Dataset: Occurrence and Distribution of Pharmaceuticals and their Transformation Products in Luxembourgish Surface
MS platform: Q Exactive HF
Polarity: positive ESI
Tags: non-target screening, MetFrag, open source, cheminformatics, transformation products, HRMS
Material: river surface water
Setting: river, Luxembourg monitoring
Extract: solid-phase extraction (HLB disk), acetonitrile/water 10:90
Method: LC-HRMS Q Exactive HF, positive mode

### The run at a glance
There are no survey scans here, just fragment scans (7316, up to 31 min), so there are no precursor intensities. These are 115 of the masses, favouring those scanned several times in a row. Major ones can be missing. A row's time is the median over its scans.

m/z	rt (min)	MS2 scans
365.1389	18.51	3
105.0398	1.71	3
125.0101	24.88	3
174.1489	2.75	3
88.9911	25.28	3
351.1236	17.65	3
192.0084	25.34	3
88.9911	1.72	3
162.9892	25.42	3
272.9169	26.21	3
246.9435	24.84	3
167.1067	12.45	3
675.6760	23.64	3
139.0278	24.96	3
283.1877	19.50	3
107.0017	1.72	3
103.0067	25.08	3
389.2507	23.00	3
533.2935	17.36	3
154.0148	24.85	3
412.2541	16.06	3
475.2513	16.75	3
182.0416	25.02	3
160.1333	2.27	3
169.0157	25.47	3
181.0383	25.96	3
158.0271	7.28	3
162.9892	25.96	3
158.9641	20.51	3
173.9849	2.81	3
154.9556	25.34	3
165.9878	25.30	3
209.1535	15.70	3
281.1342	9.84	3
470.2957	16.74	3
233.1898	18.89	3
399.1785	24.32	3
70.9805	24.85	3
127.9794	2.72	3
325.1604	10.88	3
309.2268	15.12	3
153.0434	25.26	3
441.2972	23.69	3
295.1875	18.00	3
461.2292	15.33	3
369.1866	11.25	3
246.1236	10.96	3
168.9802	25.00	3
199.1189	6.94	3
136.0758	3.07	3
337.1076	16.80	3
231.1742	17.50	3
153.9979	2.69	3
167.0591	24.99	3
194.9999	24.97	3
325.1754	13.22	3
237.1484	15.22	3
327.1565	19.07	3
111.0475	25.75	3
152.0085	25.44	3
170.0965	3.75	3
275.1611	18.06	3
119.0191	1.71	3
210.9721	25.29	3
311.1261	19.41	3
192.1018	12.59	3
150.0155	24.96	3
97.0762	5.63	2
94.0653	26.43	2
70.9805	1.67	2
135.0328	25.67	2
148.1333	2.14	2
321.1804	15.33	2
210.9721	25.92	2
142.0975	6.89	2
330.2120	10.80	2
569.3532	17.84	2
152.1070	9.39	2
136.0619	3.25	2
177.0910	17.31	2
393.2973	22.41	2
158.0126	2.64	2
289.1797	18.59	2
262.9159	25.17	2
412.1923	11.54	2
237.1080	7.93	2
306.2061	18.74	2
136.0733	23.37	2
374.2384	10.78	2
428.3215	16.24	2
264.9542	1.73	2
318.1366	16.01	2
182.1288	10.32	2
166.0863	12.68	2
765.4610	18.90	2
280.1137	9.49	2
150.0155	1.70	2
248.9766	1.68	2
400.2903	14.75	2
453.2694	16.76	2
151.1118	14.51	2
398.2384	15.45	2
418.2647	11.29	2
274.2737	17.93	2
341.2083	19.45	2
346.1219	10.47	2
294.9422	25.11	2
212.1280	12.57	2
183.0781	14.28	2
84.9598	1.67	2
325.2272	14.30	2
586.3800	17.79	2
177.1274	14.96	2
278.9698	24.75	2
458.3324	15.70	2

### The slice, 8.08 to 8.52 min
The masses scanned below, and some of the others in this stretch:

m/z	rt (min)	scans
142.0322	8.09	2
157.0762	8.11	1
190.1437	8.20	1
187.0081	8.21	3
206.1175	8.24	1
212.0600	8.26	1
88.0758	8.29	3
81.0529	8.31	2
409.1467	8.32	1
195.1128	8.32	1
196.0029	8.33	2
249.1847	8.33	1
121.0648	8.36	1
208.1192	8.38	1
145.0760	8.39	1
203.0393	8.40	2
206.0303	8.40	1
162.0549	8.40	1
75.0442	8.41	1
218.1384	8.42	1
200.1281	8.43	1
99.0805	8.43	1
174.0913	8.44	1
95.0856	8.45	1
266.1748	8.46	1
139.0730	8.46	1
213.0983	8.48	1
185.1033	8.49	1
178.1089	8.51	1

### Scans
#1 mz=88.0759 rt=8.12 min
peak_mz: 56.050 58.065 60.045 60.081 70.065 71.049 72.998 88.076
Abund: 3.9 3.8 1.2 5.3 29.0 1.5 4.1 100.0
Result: Composition C4H10NO+; not identified further. (p = 1.00).
Peaks: 56.050 C3H6N+; 58.065 C3H8N+; 60.045 C2H6NO+; 60.081 C3H10N+; 70.065 C4H8N+; 71.049 C4H7O+; 88.076 precursor

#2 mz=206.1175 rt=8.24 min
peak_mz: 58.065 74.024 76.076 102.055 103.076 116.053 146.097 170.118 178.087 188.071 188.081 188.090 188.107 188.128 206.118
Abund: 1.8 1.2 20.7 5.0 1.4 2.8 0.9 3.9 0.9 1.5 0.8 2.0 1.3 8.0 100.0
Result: Tentative composition C12H16NO2+. (p = 0.85).
Peaks: 58.065 C3H8N+; 74.024 C2H4NO2+; 76.076 C3H10NO+; 102.055 C4H8NO2+; 103.076 C5H11O2+; 146.097 C10H12N+; 178.087 C10H12NO2+; 188.107 C12H14NO+; 206.118 precursor

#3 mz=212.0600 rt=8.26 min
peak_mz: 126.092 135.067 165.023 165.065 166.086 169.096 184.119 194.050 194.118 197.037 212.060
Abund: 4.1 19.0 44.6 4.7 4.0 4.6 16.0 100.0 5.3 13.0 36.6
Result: Likely formula C7H9N5OS ([M+H]+, ion C7H10N5OS+). (p = 0.89). Likely class: Imidazopyrimidines.
Ranked candidates for C7H9N5OS [M+H]+: Cn1cnc2c([S+](C)[O-])nc(N)nc21 (in silico): 0.12; something else: 0.88
Peaks: 135.067 C6H7N4+; 165.023 C6H5N4S+; 194.050 C7H8N5S+; 197.037 C6H7N5OS+•; 212.060 precursor

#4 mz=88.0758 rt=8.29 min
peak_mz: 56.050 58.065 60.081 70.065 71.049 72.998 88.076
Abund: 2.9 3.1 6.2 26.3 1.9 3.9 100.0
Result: Likely formula C4H9NO ([M+H]+, ion C4H10NO+). (p = 0.91).
Ranked candidates for C4H9NO [M+H]+: 3-iminobutan-2-ol, CC(=N)C(C)O: 0.07; 4-iminobutan-2-ol, CC(O)CC=N: 0.07; 4-iminobutan-1-ol, N=CCCCO: 0.05; something else: 0.81
Peaks: 56.050 C3H6N+; 58.065 C3H8N+; 60.081 C3H10N+; 70.065 C4H8N+; 71.049 C4H7O+; 88.076 precursor

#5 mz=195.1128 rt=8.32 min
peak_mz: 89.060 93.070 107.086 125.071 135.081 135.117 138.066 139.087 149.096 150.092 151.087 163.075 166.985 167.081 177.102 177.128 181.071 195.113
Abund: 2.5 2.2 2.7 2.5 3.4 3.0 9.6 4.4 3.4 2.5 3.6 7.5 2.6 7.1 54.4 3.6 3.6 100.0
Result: Composition C10H15N2O2+; not identified further. (p = 0.99).
Peaks: 93.070 C7H9+; 107.086 C8H11+; 125.071 C6H9N2O+; 135.081 C9H11O+; 139.087 C7H11N2O+; 150.092 C9H12NO+; 151.087 C8H11N2O+; 167.081 C8H11N2O2+; 177.102 C10H13N2O+; 195.113 precursor

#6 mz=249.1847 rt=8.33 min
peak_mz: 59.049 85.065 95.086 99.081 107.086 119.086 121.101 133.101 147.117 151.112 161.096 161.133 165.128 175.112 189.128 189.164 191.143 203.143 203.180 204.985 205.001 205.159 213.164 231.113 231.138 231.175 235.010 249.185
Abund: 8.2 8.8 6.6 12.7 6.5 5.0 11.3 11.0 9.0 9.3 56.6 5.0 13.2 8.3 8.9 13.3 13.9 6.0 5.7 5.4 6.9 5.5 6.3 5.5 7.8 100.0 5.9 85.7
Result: Composition C16H25O2+; not identified further. (p = 1.00).
Peaks: 59.049 C3H7O+; 85.065 C5H9O+; 95.086 C7H11+; 99.081 C6H11O+; 107.086 C8H11+; 119.086 C9H11+; 121.101 C9H13+; 133.101 C10H13+; 147.117 C11H15+; 151.112 C10H15O+; 161.096 C11H13O+; 161.133 C12H17+; 165.128 C11H17O+; 175.112 C12H15O+; 189.128 C13H17O+; 189.164 C14H21+; 191.143 C13H19O+; 203.143 C14H19O+; 203.180 C15H23+; 205.159 C14H21O+; 213.164 C16H21+; 231.175 C16H23O+; 249.185 precursor

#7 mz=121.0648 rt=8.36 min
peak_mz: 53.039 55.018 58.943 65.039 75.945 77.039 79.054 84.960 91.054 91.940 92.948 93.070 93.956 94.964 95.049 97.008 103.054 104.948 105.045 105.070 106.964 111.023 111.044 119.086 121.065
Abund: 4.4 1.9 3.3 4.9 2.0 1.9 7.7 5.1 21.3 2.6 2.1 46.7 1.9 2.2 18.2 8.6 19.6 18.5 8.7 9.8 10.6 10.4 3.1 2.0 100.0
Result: Composition C8H9O+; not identified further. (p = 1.00).
Peaks: 53.039 C4H5+; 55.018 C3H3O+; 65.039 C5H5+; 77.039 C6H5+; 79.054 C6H7+; 91.054 C7H7+; 93.070 C7H9+; 95.049 C6H7O+; 103.054 C8H7+; 121.065 precursor

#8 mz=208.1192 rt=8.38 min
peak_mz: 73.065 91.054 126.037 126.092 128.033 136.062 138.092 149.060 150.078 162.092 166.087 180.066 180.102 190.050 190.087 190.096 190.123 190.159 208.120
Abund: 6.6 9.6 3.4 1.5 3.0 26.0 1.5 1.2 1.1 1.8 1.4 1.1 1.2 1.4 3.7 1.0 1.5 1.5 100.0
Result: Tentative composition C9H14N5O+. (p = 0.51).
Peaks: 73.065 C4H9O+; 126.092 C7H12NO+; 136.062 C5H6N5+; 150.078 C6H8N5+; 208.120 precursor

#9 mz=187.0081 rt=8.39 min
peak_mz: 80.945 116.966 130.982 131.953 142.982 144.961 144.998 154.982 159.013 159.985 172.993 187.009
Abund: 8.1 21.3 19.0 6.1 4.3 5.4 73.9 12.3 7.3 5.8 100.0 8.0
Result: Losses from the precursor: CH4O to 154.982, C2H2O to 144.998. No confident formula. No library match.

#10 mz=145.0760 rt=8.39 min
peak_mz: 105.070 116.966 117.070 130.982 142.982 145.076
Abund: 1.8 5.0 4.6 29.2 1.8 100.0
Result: Tentative composition C9H9N2+.

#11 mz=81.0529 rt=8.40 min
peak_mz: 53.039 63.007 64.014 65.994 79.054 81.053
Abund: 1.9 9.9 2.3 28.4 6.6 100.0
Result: Tentative composition C5H6N+. The selected precursor is its M+1 isotope peak.

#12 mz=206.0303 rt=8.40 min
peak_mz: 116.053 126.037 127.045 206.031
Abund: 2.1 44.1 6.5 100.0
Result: Likely formula C7H11NO2S2 ([M+H]+, ion C7H12NO2S2+). (p = 0.77). Likely class: Azoles.
Peaks: 116.053 C5H10NS+; 126.037 C6H8NS+; 206.031 precursor

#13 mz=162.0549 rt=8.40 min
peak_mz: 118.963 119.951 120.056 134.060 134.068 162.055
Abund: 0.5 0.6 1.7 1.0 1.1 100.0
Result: Likely formula C9H7NO2 ([M+H]+, ion C9H8NO2+).

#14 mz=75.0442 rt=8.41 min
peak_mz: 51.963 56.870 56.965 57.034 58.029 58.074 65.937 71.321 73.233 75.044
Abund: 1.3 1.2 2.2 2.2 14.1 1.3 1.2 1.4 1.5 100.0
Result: Likely formula C3H6O2 ([M+H]+, ion C3H7O2+).

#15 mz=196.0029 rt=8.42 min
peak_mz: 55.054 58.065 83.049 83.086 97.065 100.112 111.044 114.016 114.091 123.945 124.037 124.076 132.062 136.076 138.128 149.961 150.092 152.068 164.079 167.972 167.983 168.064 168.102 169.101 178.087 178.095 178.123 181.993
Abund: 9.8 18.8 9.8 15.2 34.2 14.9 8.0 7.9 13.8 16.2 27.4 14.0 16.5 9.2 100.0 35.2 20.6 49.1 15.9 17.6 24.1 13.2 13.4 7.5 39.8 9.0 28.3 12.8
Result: Probably not a sample metabolite as such: iron adduct ion, FeC4H12O5+. A better scan would help confirm this. (p = 0.95)

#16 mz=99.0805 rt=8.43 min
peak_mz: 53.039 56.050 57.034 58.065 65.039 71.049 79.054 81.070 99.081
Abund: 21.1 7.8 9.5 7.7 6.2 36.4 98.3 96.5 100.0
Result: Likely formula C6H10O ([M+H]+, ion C6H11O+). (p = 0.75).
Ranked candidates for C6H10O [M+H]+: Cyclohexanone, O=C1CCCCC1: 0.12; 3-methylcyclopentanone, CC1CCC(=O)C1: 0.08; 4-hexen-3-one, CC=CC(=O)CC: 0.07; something else: 0.73
Peaks: 53.039 C4H5+; 57.034 C3H5O+; 65.039 C5H5+; 71.049 C4H7O+; 81.070 C6H9+; 99.081 precursor

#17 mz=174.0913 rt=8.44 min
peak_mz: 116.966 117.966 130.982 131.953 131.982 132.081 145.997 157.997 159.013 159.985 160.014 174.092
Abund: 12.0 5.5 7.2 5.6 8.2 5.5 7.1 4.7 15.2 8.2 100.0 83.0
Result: Tentative composition C11H12NO+. Another ion of the same compound would help confirm this.

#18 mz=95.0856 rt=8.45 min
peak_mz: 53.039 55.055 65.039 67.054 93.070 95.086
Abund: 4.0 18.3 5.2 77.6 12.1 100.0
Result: Composition C7H11+; not identified further. (p = 1.00).
Peaks: 53.039 C4H5+; 55.055 C4H7+; 65.039 C5H5+; 67.054 C5H7+; 95.086 precursor

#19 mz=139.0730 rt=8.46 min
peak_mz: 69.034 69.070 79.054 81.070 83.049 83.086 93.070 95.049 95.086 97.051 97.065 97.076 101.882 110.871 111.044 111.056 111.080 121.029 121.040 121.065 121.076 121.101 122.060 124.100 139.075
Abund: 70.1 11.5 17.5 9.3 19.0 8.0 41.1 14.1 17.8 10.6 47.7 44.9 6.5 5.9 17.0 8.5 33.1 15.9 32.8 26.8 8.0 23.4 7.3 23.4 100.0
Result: Likely formula C8H10O2 ([M+H]+, ion C8H11O2+). (p = 0.82).
Peaks: 69.034 C4H5O+; 69.070 C5H9+; 79.054 C6H7+; 81.070 C6H9+; 83.049 C5H7O+; 83.086 C6H11+; 93.070 C7H9+; 95.049 C6H7O+; 95.086 C7H11+; 97.065 C6H9O+; 111.044 C6H7O2+; 111.080 C7H11O+; 121.065 C8H9O+; 139.075 precursor

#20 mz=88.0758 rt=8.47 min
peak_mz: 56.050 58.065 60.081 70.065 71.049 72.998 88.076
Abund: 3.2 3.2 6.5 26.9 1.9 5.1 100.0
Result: Composition C4H10NO+; not identified further. (p = 1.00).
Peaks: 56.050 C3H6N+; 58.065 C3H8N+; 60.081 C3H10N+; 70.065 C4H8N+; 71.049 C4H7O+; 88.076 precursor

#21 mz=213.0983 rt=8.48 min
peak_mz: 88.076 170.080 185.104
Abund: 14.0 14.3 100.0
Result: [M+H]+ of C8H12N4O3; best candidate, uncertain: CN(C=O)c1c(N)n(C)c(=O)n(C)c1=O. (p = 0.66). Likely class: Diazines.
Ranked candidates for C8H12N4O3 [M+H]+: CN(C=O)c1c(N)n(C)c(=O)n(C)c1=O: 0.66; something else: 0.34
Peaks: 88.076 C4H10NO+; 170.080 C6H10N4O2+•; 185.104 C7H13N4O2+

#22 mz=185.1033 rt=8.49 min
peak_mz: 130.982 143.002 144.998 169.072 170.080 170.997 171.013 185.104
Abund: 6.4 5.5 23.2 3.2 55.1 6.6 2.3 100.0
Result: Tentative composition C7H13N4O2+. May be an in-source fragment. (p = 0.51).
Peaks: 169.072 C6H9N4O2+; 170.080 C6H10N4O2+•; 185.104 precursor

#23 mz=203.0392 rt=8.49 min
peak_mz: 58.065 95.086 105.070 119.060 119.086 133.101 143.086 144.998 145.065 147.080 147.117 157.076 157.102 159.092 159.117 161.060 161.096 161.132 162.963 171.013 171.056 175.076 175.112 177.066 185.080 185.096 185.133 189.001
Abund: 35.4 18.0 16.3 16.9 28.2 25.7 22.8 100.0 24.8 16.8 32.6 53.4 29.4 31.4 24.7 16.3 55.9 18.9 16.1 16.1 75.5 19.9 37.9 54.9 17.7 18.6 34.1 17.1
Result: Losses from the precursor: CH4O to 171.013. Fragments with one fitting formula: 105.070 C8H9+, 95.086 C7H11+. No confident formula. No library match.

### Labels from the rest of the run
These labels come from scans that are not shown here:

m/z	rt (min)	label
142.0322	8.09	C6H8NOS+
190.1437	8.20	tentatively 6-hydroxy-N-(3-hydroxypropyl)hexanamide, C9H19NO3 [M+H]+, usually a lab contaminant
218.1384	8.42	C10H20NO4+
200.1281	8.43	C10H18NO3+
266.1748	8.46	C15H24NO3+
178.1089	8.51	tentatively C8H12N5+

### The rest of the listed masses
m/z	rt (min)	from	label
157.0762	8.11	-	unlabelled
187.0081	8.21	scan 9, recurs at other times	unlabelled (perhaps background, or a peak's tail)
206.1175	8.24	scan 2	tentatively C12H16NO2+
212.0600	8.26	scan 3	probably C7H9N5OS [M+H]+
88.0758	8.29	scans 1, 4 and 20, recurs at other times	probably C4H9NO [M+H]+ (perhaps background, or a peak's tail)
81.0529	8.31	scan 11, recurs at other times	perhaps an isotope peak of C5H6N+ (perhaps background, or a peak's tail)
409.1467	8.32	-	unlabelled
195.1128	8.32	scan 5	C10H15N2O2+
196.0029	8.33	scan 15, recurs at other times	probably an iron adduct ion (perhaps background, or a peak's tail)
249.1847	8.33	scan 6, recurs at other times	C16H25O2+ (perhaps background, or a peak's tail)
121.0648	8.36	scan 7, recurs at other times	C8H9O+ (perhaps background, or a peak's tail)
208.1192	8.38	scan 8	tentatively C9H14N5O+
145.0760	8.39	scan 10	tentatively C9H9N2+
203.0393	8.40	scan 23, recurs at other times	unlabelled (perhaps background, or a peak's tail)
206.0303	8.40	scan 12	probably C7H11NO2S2 [M+H]+
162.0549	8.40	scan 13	probably C9H7NO2 [M+H]+
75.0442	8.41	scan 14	probably C3H6O2 [M+H]+
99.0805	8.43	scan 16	probably C6H10O [M+H]+
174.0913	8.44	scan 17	tentatively C11H12NO+
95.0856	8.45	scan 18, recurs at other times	C7H11+ (perhaps background, or a peak's tail)
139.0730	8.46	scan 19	probably C8H10O2 [M+H]+
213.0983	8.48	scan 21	tentatively CN(C=O)c1c(N)n(C)c(=O)n(C)c1=O, C8H12N4O3 [M+H]+
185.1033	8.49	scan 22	tentatively C7H13N4O2+